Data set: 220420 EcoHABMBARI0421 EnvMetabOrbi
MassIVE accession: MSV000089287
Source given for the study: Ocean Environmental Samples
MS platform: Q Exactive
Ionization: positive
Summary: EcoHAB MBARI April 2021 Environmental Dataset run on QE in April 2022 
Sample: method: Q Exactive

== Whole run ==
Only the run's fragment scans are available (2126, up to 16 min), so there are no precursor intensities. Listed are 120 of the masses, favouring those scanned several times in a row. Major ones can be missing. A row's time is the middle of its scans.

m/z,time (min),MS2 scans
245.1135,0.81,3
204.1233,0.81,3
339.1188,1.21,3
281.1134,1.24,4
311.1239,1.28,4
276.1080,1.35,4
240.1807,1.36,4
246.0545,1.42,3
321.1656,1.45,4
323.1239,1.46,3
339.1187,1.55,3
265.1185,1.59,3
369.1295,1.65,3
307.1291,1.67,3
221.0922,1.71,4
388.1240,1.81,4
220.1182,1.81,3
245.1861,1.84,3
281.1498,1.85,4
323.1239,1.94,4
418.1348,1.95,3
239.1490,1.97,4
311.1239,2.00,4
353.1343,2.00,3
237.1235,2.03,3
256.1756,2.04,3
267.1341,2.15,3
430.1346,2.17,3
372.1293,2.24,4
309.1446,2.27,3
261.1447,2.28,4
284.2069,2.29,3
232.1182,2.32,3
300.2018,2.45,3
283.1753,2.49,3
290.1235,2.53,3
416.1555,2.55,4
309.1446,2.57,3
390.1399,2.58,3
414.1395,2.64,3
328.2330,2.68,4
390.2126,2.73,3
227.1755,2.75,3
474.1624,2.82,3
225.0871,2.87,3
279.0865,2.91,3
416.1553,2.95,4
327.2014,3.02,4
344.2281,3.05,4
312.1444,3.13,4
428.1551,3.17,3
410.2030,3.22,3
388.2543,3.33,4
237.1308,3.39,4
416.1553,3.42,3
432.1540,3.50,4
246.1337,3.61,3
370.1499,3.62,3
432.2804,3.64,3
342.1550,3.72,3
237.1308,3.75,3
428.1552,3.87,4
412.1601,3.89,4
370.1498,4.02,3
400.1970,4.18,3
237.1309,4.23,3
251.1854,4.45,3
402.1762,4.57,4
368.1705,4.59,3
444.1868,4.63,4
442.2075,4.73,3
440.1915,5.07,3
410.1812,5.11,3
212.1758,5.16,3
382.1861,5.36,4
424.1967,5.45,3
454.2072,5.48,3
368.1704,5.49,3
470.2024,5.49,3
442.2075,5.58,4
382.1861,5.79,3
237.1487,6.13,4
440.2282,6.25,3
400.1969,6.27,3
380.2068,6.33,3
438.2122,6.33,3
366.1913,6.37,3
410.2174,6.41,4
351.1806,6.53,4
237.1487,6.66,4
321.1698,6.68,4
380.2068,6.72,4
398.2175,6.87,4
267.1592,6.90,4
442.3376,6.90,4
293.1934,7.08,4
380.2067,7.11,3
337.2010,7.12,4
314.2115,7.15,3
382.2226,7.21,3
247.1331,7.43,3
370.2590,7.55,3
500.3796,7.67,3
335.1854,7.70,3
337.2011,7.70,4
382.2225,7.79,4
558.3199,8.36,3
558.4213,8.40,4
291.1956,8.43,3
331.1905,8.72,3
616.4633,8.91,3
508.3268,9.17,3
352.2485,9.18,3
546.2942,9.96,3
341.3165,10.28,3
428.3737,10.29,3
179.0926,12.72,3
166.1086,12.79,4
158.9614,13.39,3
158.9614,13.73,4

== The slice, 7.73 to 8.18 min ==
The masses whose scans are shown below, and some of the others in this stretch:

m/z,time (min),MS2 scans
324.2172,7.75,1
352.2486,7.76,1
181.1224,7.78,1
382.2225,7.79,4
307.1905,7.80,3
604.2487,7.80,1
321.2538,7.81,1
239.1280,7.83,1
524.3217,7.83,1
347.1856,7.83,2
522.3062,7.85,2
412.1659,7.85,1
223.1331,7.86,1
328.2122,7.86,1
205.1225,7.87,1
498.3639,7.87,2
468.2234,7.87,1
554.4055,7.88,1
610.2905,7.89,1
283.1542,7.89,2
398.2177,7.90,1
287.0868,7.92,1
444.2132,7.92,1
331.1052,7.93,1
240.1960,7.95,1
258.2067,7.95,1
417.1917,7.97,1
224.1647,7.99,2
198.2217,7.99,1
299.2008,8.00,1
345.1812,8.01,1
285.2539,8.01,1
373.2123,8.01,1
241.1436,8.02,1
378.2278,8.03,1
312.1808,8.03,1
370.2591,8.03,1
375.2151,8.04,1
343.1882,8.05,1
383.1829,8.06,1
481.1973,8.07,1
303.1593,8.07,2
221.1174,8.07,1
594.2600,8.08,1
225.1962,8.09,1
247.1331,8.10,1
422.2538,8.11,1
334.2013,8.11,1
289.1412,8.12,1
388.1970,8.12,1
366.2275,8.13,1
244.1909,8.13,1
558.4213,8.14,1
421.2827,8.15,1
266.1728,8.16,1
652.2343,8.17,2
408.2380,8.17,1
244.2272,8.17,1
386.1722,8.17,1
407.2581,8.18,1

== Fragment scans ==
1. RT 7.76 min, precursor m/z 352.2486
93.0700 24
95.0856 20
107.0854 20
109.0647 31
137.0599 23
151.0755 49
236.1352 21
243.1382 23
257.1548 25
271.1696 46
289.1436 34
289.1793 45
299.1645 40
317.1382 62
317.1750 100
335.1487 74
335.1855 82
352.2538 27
C20H34NO4+; most likely C20H30O4 as [M+NH4]+. No structure assigned. Estimated probability 0.90.
Peak assignments: 289.1793 = C18H25O3+; 271.1696 = C18H23O2+; 257.1548 = C17H21O2+; 151.0755 = C9H11O2+; 137.0599 = C8H9O2+; 109.0647 = C7H9O+; 107.0854 = C8H11+; 95.0856 = C7H11+; 93.0700 = C7H9+

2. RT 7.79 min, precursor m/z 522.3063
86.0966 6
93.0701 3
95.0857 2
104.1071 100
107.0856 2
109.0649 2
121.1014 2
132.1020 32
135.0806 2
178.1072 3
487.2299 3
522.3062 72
Small ions: 132.1020 C6H14NO2+, 104.1071 C5H14NO+, 86.0966 C5H12N+. Commonly read as 104.1071 (choline), though other structures fit. Ranked ion formulas (unconfirmed): C28H44NO8+ 0.79.

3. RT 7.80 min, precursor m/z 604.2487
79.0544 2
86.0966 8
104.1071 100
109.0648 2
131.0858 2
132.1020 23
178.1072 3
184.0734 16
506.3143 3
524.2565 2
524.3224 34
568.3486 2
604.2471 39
Small ions: 132.1020 C6H14NO2+, 104.1071 C5H14NO+, 86.0966 C5H12N+. Commonly read as 104.1071 (choline), though other structures fit.

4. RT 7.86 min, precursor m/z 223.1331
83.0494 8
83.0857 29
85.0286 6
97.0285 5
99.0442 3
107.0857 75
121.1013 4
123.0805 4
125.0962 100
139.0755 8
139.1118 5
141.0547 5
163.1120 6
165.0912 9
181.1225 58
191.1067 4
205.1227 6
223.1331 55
Composition C13H19O3+; not identified further. Estimated probability 1.00.
Peak assignments: 223.1331 = precursor; 205.1227 = C13H17O2+ loss of H2O; 181.1225 = C11H17O2+ loss of C2H2O; 165.0912 = C10H13O2+ loss of C3H6O; 163.1120 = C11H15O+ loss of C2H4O2; 141.0547 = C7H9O3+ loss of C6H10; 139.1118 = C9H15O+ loss of C4H4O2; 139.0755 = C8H11O2+ loss of C5H8O; 125.0962 = C8H13O+ loss of C5H6O2; 121.1013 = C9H13+; 107.0857 = C8H11+; 97.0285 = C5H5O2+; 85.0286 = C4H5O2+; 83.0857 = C6H11+; 83.0494 = C5H7O+

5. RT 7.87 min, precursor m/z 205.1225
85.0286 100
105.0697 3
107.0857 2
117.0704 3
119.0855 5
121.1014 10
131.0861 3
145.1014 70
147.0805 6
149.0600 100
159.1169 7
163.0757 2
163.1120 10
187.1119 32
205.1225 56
Composition C13H17O2+; not identified further. Estimated probability 1.00.
Peak assignments: 205.1225 = precursor; 187.1119 = C13H15O+ loss of H2O; 163.1120 = C11H15O+ loss of C2H2O; 159.1169 = C12H15+ loss of CH2O2; 149.0600 = C9H9O2+ loss of C4H8; 147.0805 = C10H11O+ loss of C3H6O; 145.1014 = C11H13+ loss of C2H4O2; 121.1014 = C9H13+ loss of C4H4O2; 119.0855 = C9H11+ loss of C4H6O2; 85.0286 = C4H5O2+

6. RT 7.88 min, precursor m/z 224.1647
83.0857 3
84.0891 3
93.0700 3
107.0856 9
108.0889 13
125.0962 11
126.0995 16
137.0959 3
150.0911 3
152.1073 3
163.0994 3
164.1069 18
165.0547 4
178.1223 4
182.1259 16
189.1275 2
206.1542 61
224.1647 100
C13H22NO2+; most likely C13H21NO2 as [M+H]+. No structure assigned. Estimated probability 0.89.
Peak assignments: 224.1647 = precursor; 206.1542 = C13H20NO+ loss of H2O; 178.1223 = C11H16NO+ loss of C2H6O; 164.1069 = C10H14NO+ loss of C3H8O; 152.1073 = C9H14NO+ loss of C4H8O; 150.0911 = C9H12NO+ loss of C4H10O; 137.0959 = C9H13O+ loss of C4H9NO; 125.0962 = C8H13O+ loss of C5H9NO; 107.0856 = C8H11+; 93.0700 = C7H9+; 83.0857 = C6H11+
Structure candidates for C13H21NO2 [M+H]+, most likely first: CC(C)C=C1CC(C)(O)C2CCCN2C1=O: 0.05; CC12CCC(C(=CNCCO)C1=O)C2(C)C (in silico): 0.05; not listed: 0.90

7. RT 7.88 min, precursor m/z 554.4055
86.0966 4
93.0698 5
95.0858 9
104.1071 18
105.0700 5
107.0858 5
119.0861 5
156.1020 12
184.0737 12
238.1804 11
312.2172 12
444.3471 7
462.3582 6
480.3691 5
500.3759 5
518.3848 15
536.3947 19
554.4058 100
Level 4: C31H55NO7 | [M+H]+.
Peak assignments: 554.4058 = precursor; 536.3947 = C31H54NO6+ loss of H2O; 518.3848 = C31H52NO5+ loss of 2 H2O; 480.3691 = C28H50NO5+ loss of C3H6O2; 462.3582 = C28H48NO4+ loss of C3H8O3; 444.3471 = C28H46NO3+; 312.2172 = C17H30NO4+; 238.1804 = C14H24NO2+; 156.1020 = C8H14NO2+; 119.0861 = C9H11+; 107.0858 = C8H11+; 105.0700 = C8H9+; 104.1071 = C5H14NO+; 95.0858 = C7H11+; 93.0698 = C7H9+; 86.0966 = C5H12N+

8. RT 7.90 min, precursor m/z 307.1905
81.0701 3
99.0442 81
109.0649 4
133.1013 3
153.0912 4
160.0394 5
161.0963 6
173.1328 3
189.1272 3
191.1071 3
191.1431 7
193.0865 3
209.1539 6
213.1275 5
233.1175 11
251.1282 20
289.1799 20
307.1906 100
Composition C18H27O4+; not identified further. Estimated probability 0.99.
Peak assignments: 307.1906 = precursor; 289.1799 = C18H25O3+ loss of H2O; 251.1282 = C14H19O4+ loss of C4H8; 233.1175 = C14H17O3+ loss of C4H10O; 213.1275 = C15H17O+; 209.1539 = C13H21O2+ loss of C5H6O2; 191.1431 = C13H19O+; 161.0963 = C11H13O+; 153.0912 = C9H13O2+; 109.0649 = C7H9O+; 99.0442 = C5H7O2+

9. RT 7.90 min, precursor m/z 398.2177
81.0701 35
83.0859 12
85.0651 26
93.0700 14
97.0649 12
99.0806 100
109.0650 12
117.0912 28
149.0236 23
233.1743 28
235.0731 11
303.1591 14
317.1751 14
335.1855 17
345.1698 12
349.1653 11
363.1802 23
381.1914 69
C20H32NO7+; most likely C20H28O7 as [M+NH4]+. No structure assigned. Estimated probability 0.96.
Peak assignments: 381.1914 = C20H29O7+ loss of NH3; 363.1802 = C20H27O6+ loss of H2O + NH3; 349.1653 = C19H25O6+; 345.1698 = C20H25O5+ loss of 2 H2O + NH3; 335.1855 = C19H27O5+ loss of CH5NO2; 317.1751 = C19H25O4+; 303.1591 = C18H23O4+; 233.1743 = C12H25O4+; 149.0236 = C8H5O3+; 117.0912 = C6H13O2+; 109.0650 = C7H9O+; 99.0806 = C6H11O+; 97.0649 = C6H9O+; 93.0700 = C7H9+; 85.0651 = C5H9O+; 83.0859 = C6H11+; 81.0701 = C6H9+

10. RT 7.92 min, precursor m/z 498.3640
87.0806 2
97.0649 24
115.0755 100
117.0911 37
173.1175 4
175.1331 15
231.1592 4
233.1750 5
C24H52NO9+; most likely C24H48O9 as [M+NH4]+. No structure assigned. Estimated probability 0.92.
Peak assignments: 233.1750 = C12H25O4+; 175.1331 = C9H19O3+; 117.0911 = C6H13O2+; 115.0755 = C6H11O2+; 97.0649 = C6H9O+

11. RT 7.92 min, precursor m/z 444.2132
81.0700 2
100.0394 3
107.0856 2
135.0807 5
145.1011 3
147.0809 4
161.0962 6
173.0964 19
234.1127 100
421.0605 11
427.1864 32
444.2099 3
Composition C23H30N3O6+; not identified further. Estimated probability 1.00. Class: Benzene and substituted derivatives.
Peak assignments: 444.2099 = precursor; 427.1864 = C23H27N2O6+ loss of NH3; 234.1127 = C13H16NO3+; 173.0964 = C12H13O+; 161.0962 = C11H13O+; 147.0809 = C10H11O+; 135.0807 = C9H11O+

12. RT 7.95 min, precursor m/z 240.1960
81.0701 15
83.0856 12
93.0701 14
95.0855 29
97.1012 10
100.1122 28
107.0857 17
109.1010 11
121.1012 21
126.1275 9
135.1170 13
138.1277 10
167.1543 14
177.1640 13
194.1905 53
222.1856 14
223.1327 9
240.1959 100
Composition C14H26NO2+; not identified further. Estimated probability 1.00.
Peak assignments: 240.1959 = precursor; 222.1856 = C14H24NO+ loss of H2O; 194.1905 = C13H24N+ loss of CH2O2; 177.1640 = C13H21+ loss of CH5NO2; 138.1277 = C9H16N+; 135.1170 = C10H15+; 126.1275 = C8H16N+; 121.1012 = C9H13+; 109.1010 = C8H13+; 107.0857 = C8H11+; 100.1122 = C6H14N+; 97.1012 = C7H13+; 95.0855 = C7H11+; 93.0701 = C7H9+; 83.0856 = C6H11+; 81.0701 = C6H9+

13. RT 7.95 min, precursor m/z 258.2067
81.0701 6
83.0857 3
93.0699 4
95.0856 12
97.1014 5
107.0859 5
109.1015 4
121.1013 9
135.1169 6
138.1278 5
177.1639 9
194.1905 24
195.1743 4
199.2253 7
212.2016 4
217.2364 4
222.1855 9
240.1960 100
C14H28NO3+; most likely C14H27NO3 as [M+H]+. No structure assigned. Estimated probability 0.99. Class: Fatty Acyls.
Peak assignments: 240.1960 = C14H26NO2+ loss of H2O; 222.1855 = C14H24NO+ loss of 2 H2O; 212.2016 = C13H26NO+ loss of CH2O2; 194.1905 = C13H24N+ loss of CH2O2 + H2O; 177.1639 = C13H21+; 138.1278 = C9H16N+; 135.1169 = C10H15+; 121.1013 = C9H13+; 109.1015 = C8H13+; 107.0859 = C8H11+; 97.1014 = C7H13+; 95.0856 = C7H11+; 81.0701 = C6H9+
Structure candidates for C14H27NO3 [M+H]+, most likely first: 14-amino-14-oxotetradecanoic acid, NC(=O)CCCCCCCCCCCCC(=O)O (in silico): 0.12; 14-amino-7-oxotetradecanoic acid, NCCCCCCCC(=O)CCCCCC(=O)O: 0.06; not listed: 0.82

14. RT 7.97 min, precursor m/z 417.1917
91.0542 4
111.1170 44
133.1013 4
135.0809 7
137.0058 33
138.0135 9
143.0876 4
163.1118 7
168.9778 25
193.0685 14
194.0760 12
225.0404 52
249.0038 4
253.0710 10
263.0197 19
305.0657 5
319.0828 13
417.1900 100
Small ions: 163.1118 C11H15O+, 135.0809 C9H11O+, 133.1013 C10H13+, 111.1170 C8H15+, 91.0542 C7H7+.

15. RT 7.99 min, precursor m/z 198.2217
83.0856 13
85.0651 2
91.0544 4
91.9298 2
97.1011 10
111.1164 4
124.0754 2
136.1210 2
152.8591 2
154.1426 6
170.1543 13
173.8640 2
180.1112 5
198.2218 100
Composition C13H28N+; not identified further.

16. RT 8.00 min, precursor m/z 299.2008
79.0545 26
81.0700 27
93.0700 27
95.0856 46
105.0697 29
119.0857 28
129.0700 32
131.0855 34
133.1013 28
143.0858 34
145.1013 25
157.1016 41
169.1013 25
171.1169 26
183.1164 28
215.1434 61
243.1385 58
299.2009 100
Composition C20H27O2+; not identified further. Estimated probability 1.00.
Peak assignments: 299.2009 = precursor; 243.1385 = C16H19O2+ loss of C4H8; 215.1434 = C15H19O+ loss of C5H8O; 183.1164 = C14H15+; 171.1169 = C13H15+; 169.1013 = C13H13+; 157.1016 = C12H13+; 145.1013 = C11H13+; 143.0858 = C11H11+; 133.1013 = C10H13+; 131.0855 = C10H11+; 129.0700 = C10H9+; 119.0857 = C9H11+; 105.0697 = C8H9+; 95.0856 = C7H11+; 93.0700 = C7H9+; 81.0700 = C6H9+; 79.0545 = C6H7+

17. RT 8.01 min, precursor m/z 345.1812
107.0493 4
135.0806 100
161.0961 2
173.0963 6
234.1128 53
Composition C19H25N2O4+; not identified further. Estimated probability 0.97.
Peak assignments: 234.1128 = C13H16NO3+; 173.0963 = C12H13O+; 135.0806 = C9H11O+; 107.0493 = C7H7O+

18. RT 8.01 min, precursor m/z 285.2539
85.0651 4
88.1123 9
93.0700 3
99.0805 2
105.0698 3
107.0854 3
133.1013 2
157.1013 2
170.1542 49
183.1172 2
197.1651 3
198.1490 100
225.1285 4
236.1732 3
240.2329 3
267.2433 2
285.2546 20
Tentatively N,N'-dipentylhexanediamide, CCCCCNC(=O)CCCCC(=O)NCCCCC (C16H32N2O2, [M+H]+). Estimated probability 0.56. Class: Fatty Acyls.
Peak assignments: 285.2546 = precursor; 198.1490 = C11H20NO2+ loss of C5H13N; 170.1542 = C10H20NO+; 88.1123 = C5H14N+
Structure candidates for C16H32N2O2 [M+H]+, most likely first: N,N'-dipentylhexanediamide, CCCCCNC(=O)CCCCC(=O)NCCCCC: 0.56; N,N'-bis(3-methylbutyl)hexanediamide, CC(C)CCNC(=O)CCCCC(=O)NCCC(C)C: 0.06; not listed: 0.38

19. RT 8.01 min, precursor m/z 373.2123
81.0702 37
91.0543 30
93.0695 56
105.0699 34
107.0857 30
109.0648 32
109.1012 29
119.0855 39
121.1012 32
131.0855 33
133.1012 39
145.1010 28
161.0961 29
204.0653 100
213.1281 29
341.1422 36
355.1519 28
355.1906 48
Small ions: 145.1010 C11H13+, 133.1012 C10H13+, 131.0855 C10H11+, 121.1012 C9H13+, 119.0855 C9H11+, 109.1012 C8H13+, 109.0648 C7H9O+, 107.0857 C8H11+, 105.0699 C8H9+, 93.0695 C7H9+, 91.0543 C7H7+, 81.0702 C6H9+. Commonly read as 91.0543 (benzyl or tropylium), though other structures fit.

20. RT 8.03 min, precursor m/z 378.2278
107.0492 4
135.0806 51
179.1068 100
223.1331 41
Composition C21H32NO5+; not identified further. Estimated probability 1.00. Class: Benzene and substituted derivatives.
Peak assignments: 223.1331 = C13H19O3+; 179.1068 = C11H15O2+; 135.0806 = C9H11O+

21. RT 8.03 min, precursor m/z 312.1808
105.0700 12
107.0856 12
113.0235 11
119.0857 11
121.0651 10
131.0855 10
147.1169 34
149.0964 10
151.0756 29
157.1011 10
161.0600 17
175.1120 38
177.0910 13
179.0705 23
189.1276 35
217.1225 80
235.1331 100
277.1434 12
Composition C16H26NO5+; not identified further. Estimated probability 1.00.
Peak assignments: 277.1434 = C16H21O4+ loss of H2O + NH3; 235.1331 = C14H19O3+ loss of C2H7NO2; 217.1225 = C14H17O2+; 189.1276 = C13H17O+; 179.0705 = C10H11O3+; 177.0910 = C11H13O2+; 175.1120 = C12H15O+; 161.0600 = C10H9O2+; 157.1011 = C12H13+; 151.0756 = C9H11O2+; 149.0964 = C10H13O+; 147.1169 = C11H15+; 131.0855 = C10H11+; 121.0651 = C8H9O+; 119.0857 = C9H11+; 113.0235 = C5H5O3+; 107.0856 = C8H11+; 105.0700 = C8H9+

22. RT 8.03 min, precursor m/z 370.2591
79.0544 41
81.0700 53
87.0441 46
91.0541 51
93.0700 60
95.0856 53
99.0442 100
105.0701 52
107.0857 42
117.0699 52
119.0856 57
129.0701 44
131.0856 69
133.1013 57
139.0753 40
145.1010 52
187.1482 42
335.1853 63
C20H36NO5+; most likely C20H32O5 as [M+NH4]+. No structure assigned. Estimated probability 0.94.
Peak assignments: 187.1482 = C14H19+; 145.1010 = C11H13+; 139.0753 = C8H11O2+; 133.1013 = C10H13+; 131.0856 = C10H11+; 129.0701 = C10H9+; 119.0856 = C9H11+; 117.0699 = C9H9+; 107.0857 = C8H11+; 105.0701 = C8H9+; 99.0442 = C5H7O2+; 95.0856 = C7H11+; 93.0700 = C7H9+; 91.0541 = C7H7+; 87.0441 = C4H7O2+; 81.0700 = C6H9+; 79.0544 = C6H7+

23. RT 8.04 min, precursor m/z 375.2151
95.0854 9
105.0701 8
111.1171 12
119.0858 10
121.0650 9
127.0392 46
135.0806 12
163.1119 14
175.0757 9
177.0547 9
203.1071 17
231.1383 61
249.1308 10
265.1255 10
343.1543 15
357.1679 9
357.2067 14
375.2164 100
Elutes with scan 22, and together they fit one molecule, C20H32O5, as [M+NH4]+ there and [M+Na]+ here. The ion is then C20H32NaO5+.
Peak assignments: 375.2164 = precursor; 231.1383 = C15H19O2+; 203.1071 = C13H15O2+; 177.0547 = C10H9O3+; 175.0757 = C11H11O2+; 163.1119 = C11H15O+; 135.0806 = C9H11O+; 127.0392 = C6H7O3+; 121.0650 = C8H9O+; 119.0858 = C9H11+; 111.1171 = C8H15+; 105.0701 = C8H9+; 95.0854 = C7H11+

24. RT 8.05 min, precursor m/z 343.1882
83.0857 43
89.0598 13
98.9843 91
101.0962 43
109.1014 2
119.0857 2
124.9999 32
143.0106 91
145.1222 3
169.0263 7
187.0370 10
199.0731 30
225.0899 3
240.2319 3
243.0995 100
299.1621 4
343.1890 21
Tentatively bis(2-butoxyethyl) 2-hydroxyethyl phosphate, CCCCOCCOP(=O)(OCCO)OCCOCCCC (C14H31O7P, [M+H]+). Estimated probability 0.63. Class: Organic phosphoric acids and derivatives.
Peak assignments: 343.1890 = precursor; 243.0995 = C8H20O6P+; 199.0731 = C6H16O5P+; 187.0370 = C4H12O6P+; 169.0263 = C4H10O5P+; 143.0106 = C2H8O5P+; 124.9999 = C2H6O4P+; 101.0962 = C6H13O+; 98.9843 = H4O4P+; 89.0598 = C4H9O2+; 83.0857 = C6H11+
Structure candidates for C14H31O7P [M+H]+, most likely first: bis(2-butoxyethyl) 2-hydroxyethyl phosphate, CCCCOCCOP(=O)(OCCO)OCCOCCCC: 0.63; CCCCOCCOCCOP(=O)(O)OCCOCCCC (in silico): 0.05; not listed: 0.32

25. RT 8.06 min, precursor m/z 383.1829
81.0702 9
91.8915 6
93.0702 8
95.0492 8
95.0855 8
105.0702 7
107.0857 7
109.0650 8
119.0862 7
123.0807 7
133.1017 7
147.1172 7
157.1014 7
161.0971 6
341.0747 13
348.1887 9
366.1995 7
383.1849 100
Tentative composition C21H28NaO5+. Estimated probability 0.85.
Peak assignments: 383.1849 = precursor; 161.0971 = C11H13O+; 157.1014 = C12H13+; 147.1172 = C11H15+; 133.1017 = C10H13+; 123.0807 = C8H11O+; 119.0862 = C9H11+; 109.0650 = C7H9O+; 107.0857 = C8H11+; 105.0702 = C8H9+; 95.0855 = C7H11+; 95.0492 = C6H7O+; 93.0702 = C7H9+; 81.0702 = C6H9+
Structure candidates for C21H28O5 [M+Na]+, most likely first: Aldosterone, CC12CCC(=O)C=C1CCC1C2C(O)CC2(C=O)C(C(=O)CO)CCC12: 0.32; not listed: 0.68

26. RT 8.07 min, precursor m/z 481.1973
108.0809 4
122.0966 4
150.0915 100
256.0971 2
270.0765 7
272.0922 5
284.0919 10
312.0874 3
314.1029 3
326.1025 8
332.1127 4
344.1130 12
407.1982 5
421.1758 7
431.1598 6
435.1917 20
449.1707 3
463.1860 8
C26H29N2O7+; most likely C26H28N2O7 as [M+H]+. No structure assigned. Estimated probability 0.88.
Peak assignments: 463.1860 = C26H27N2O6+ loss of H2O; 435.1917 = C25H27N2O5+ loss of CH2O2; 431.1598 = C25H23N2O5+; 421.1758 = C24H25N2O5+ loss of C2H4O2; 407.1982 = C24H27N2O4+ loss of C2H2O3; 344.1130 = C18H18NO6+; 326.1025 = C18H16NO5+; 284.0919 = C16H14NO4+; 272.0922 = C15H14NO4+; 270.0765 = C15H12NO4+; 150.0915 = C9H12NO+

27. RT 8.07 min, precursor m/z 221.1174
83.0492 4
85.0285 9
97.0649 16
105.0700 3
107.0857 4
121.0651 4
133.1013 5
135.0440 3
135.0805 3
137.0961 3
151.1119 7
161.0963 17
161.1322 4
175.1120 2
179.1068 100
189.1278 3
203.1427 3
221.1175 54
Composition C13H17O3+; not identified further. Estimated probability 1.00.
Peak assignments: 221.1175 = precursor; 179.1068 = C11H15O2+ loss of C2H2O; 161.0963 = C11H13O+ loss of C2H4O2; 151.1119 = C10H15O+ loss of C3H2O2; 133.1013 = C10H13+ loss of C3H4O3; 107.0857 = C8H11+; 97.0649 = C6H9O+; 85.0285 = C4H5O2+

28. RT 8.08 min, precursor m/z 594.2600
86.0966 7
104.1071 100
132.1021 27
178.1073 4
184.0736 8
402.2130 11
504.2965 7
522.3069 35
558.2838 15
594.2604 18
Tentative composition C28H46KNO8P+. Another ion of the same compound would help confirm this. Estimated probability 0.56.
Peak assignments: 594.2604 = precursor; 178.1073 = C7H16NO4+; 132.1021 = C6H14NO2+; 104.1071 = C5H14NO+; 86.0966 = C5H12N+

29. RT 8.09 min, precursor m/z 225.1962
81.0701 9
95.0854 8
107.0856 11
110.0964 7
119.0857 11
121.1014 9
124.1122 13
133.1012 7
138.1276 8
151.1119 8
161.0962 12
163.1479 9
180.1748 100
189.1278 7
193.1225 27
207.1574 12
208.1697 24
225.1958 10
Composition C13H25N2O+; not identified further. Estimated probability 0.98.
Peak assignments: 225.1958 = precursor; 208.1697 = C13H22NO+ loss of NH3; 180.1748 = C12H22N+ loss of CH3NO; 163.1479 = C12H19+ loss of CH6N2O; 151.1119 = C10H15O+ loss of C3H10N2; 138.1276 = C9H16N+ loss of C4H9NO; 133.1012 = C10H13+; 124.1122 = C8H14N+; 121.1014 = C9H13+; 119.0857 = C9H11+; 110.0964 = C7H12N+; 107.0856 = C8H11+; 95.0854 = C7H11+; 81.0701 = C6H9+

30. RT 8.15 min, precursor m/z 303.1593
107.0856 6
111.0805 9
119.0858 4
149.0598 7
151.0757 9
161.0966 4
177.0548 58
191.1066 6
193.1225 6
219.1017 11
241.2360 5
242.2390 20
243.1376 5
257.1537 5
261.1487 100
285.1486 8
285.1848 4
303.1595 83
Composition C18H23O4+; not identified further. Estimated probability 0.98.
Peak assignments: 303.1595 = precursor; 285.1486 = C18H21O3+ loss of H2O; 261.1487 = C16H21O3+ loss of C2H2O; 257.1537 = C17H21O2+ loss of CH2O2; 243.1376 = C16H19O2+ loss of C2H4O2; 219.1017 = C13H15O3+ loss of C5H8O; 193.1225 = C12H17O2+; 191.1066 = C12H15O2+; 177.0548 = C10H9O3+; 161.0966 = C11H13O+; 151.0757 = C9H11O2+; 149.0598 = C9H9O2+; 119.0858 = C9H11+; 111.0805 = C7H11O+; 107.0856 = C8H11+

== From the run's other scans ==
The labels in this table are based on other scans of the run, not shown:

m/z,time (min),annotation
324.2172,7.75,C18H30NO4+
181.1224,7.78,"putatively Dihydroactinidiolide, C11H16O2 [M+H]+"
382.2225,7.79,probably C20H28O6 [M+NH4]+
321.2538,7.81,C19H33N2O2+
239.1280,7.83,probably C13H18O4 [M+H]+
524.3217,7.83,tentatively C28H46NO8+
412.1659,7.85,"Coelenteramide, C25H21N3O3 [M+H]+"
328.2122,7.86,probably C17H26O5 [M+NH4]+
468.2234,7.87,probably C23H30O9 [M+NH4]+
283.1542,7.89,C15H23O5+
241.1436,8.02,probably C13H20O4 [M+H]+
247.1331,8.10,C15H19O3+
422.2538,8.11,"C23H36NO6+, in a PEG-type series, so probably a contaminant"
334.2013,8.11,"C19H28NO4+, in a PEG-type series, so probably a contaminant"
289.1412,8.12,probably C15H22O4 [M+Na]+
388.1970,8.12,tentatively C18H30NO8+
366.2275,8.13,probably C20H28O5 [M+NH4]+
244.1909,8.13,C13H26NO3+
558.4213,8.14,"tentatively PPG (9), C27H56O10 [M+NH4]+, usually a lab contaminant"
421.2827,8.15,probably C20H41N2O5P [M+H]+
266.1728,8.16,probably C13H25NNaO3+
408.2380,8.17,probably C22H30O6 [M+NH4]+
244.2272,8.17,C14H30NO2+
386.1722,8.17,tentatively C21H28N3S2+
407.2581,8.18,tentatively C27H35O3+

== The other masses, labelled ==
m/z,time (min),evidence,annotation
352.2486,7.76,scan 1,probably C20H30O4 [M+NH4]+
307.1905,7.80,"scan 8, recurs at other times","C18H27O4+ (perhaps background, or a peak's tail)"
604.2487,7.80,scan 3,unlabelled
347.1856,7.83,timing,probably [M+H-H2O]+ of the molecule that gives 382.2225 (C20H28O6)
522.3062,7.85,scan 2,unlabelled
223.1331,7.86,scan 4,C13H19O3+
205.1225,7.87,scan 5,C13H17O2+
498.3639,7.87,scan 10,probably C24H48O9 [M+NH4]+
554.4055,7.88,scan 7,probably C31H55NO7 [M+H]+
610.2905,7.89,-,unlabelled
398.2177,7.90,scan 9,probably C20H28O7 [M+NH4]+
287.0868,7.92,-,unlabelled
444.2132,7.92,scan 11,C23H30N3O6+
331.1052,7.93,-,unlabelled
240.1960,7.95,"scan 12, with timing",probably [M+H-H2O]+ of the molecule that gives 258.2067 (C14H27NO3)
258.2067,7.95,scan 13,probably C14H27NO3 [M+H]+
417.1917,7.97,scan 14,unlabelled
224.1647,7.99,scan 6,probably C13H21NO2 [M+H]+
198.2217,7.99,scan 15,probably C13H28N+
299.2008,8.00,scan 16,C20H27O2+
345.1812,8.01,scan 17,C19H25N2O4+
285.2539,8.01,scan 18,"tentatively N,N'-dipentylhexanediamide, C16H32N2O2 [M+H]+, usually a lab contaminant"
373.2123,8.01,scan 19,unlabelled
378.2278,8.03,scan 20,"C21H32NO5+, in a PEG-type series, so probably a contaminant"
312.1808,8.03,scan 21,C16H26NO5+
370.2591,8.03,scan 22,probably C20H32O5 [M+NH4]+
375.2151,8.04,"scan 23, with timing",probably [M+Na]+ of the molecule that gives 370.2591 (C20H32O5)
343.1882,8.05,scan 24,"tentatively bis(2-butoxyethyl) 2-hydroxyethyl phosphate, C14H31O7P [M+H]+, usually a lab contaminant"
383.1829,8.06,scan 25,tentatively C21H28NaO5+
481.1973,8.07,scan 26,probably C26H28N2O7 [M+H]+
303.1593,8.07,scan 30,C18H23O4+
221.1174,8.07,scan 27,C13H17O3+
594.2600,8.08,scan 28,tentatively C28H46KNO8P+
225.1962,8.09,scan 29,C13H25N2O+
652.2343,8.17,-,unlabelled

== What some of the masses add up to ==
- At 7.79 min, 2 masses probably come from one molecule, C20H28O6: 382.2225 [M+NH4]+ and 347.1856 [M+H-H2O]+.
- At 7.95 min, 2 masses probably come from one molecule, C14H27NO3: 258.2067 [M+H]+ and 240.1960 [M+H-H2O]+.
- At 8.03 min, 2 masses probably come from one molecule, C20H32O5: 370.2591 [M+NH4]+ and 375.2151 [M+Na]+.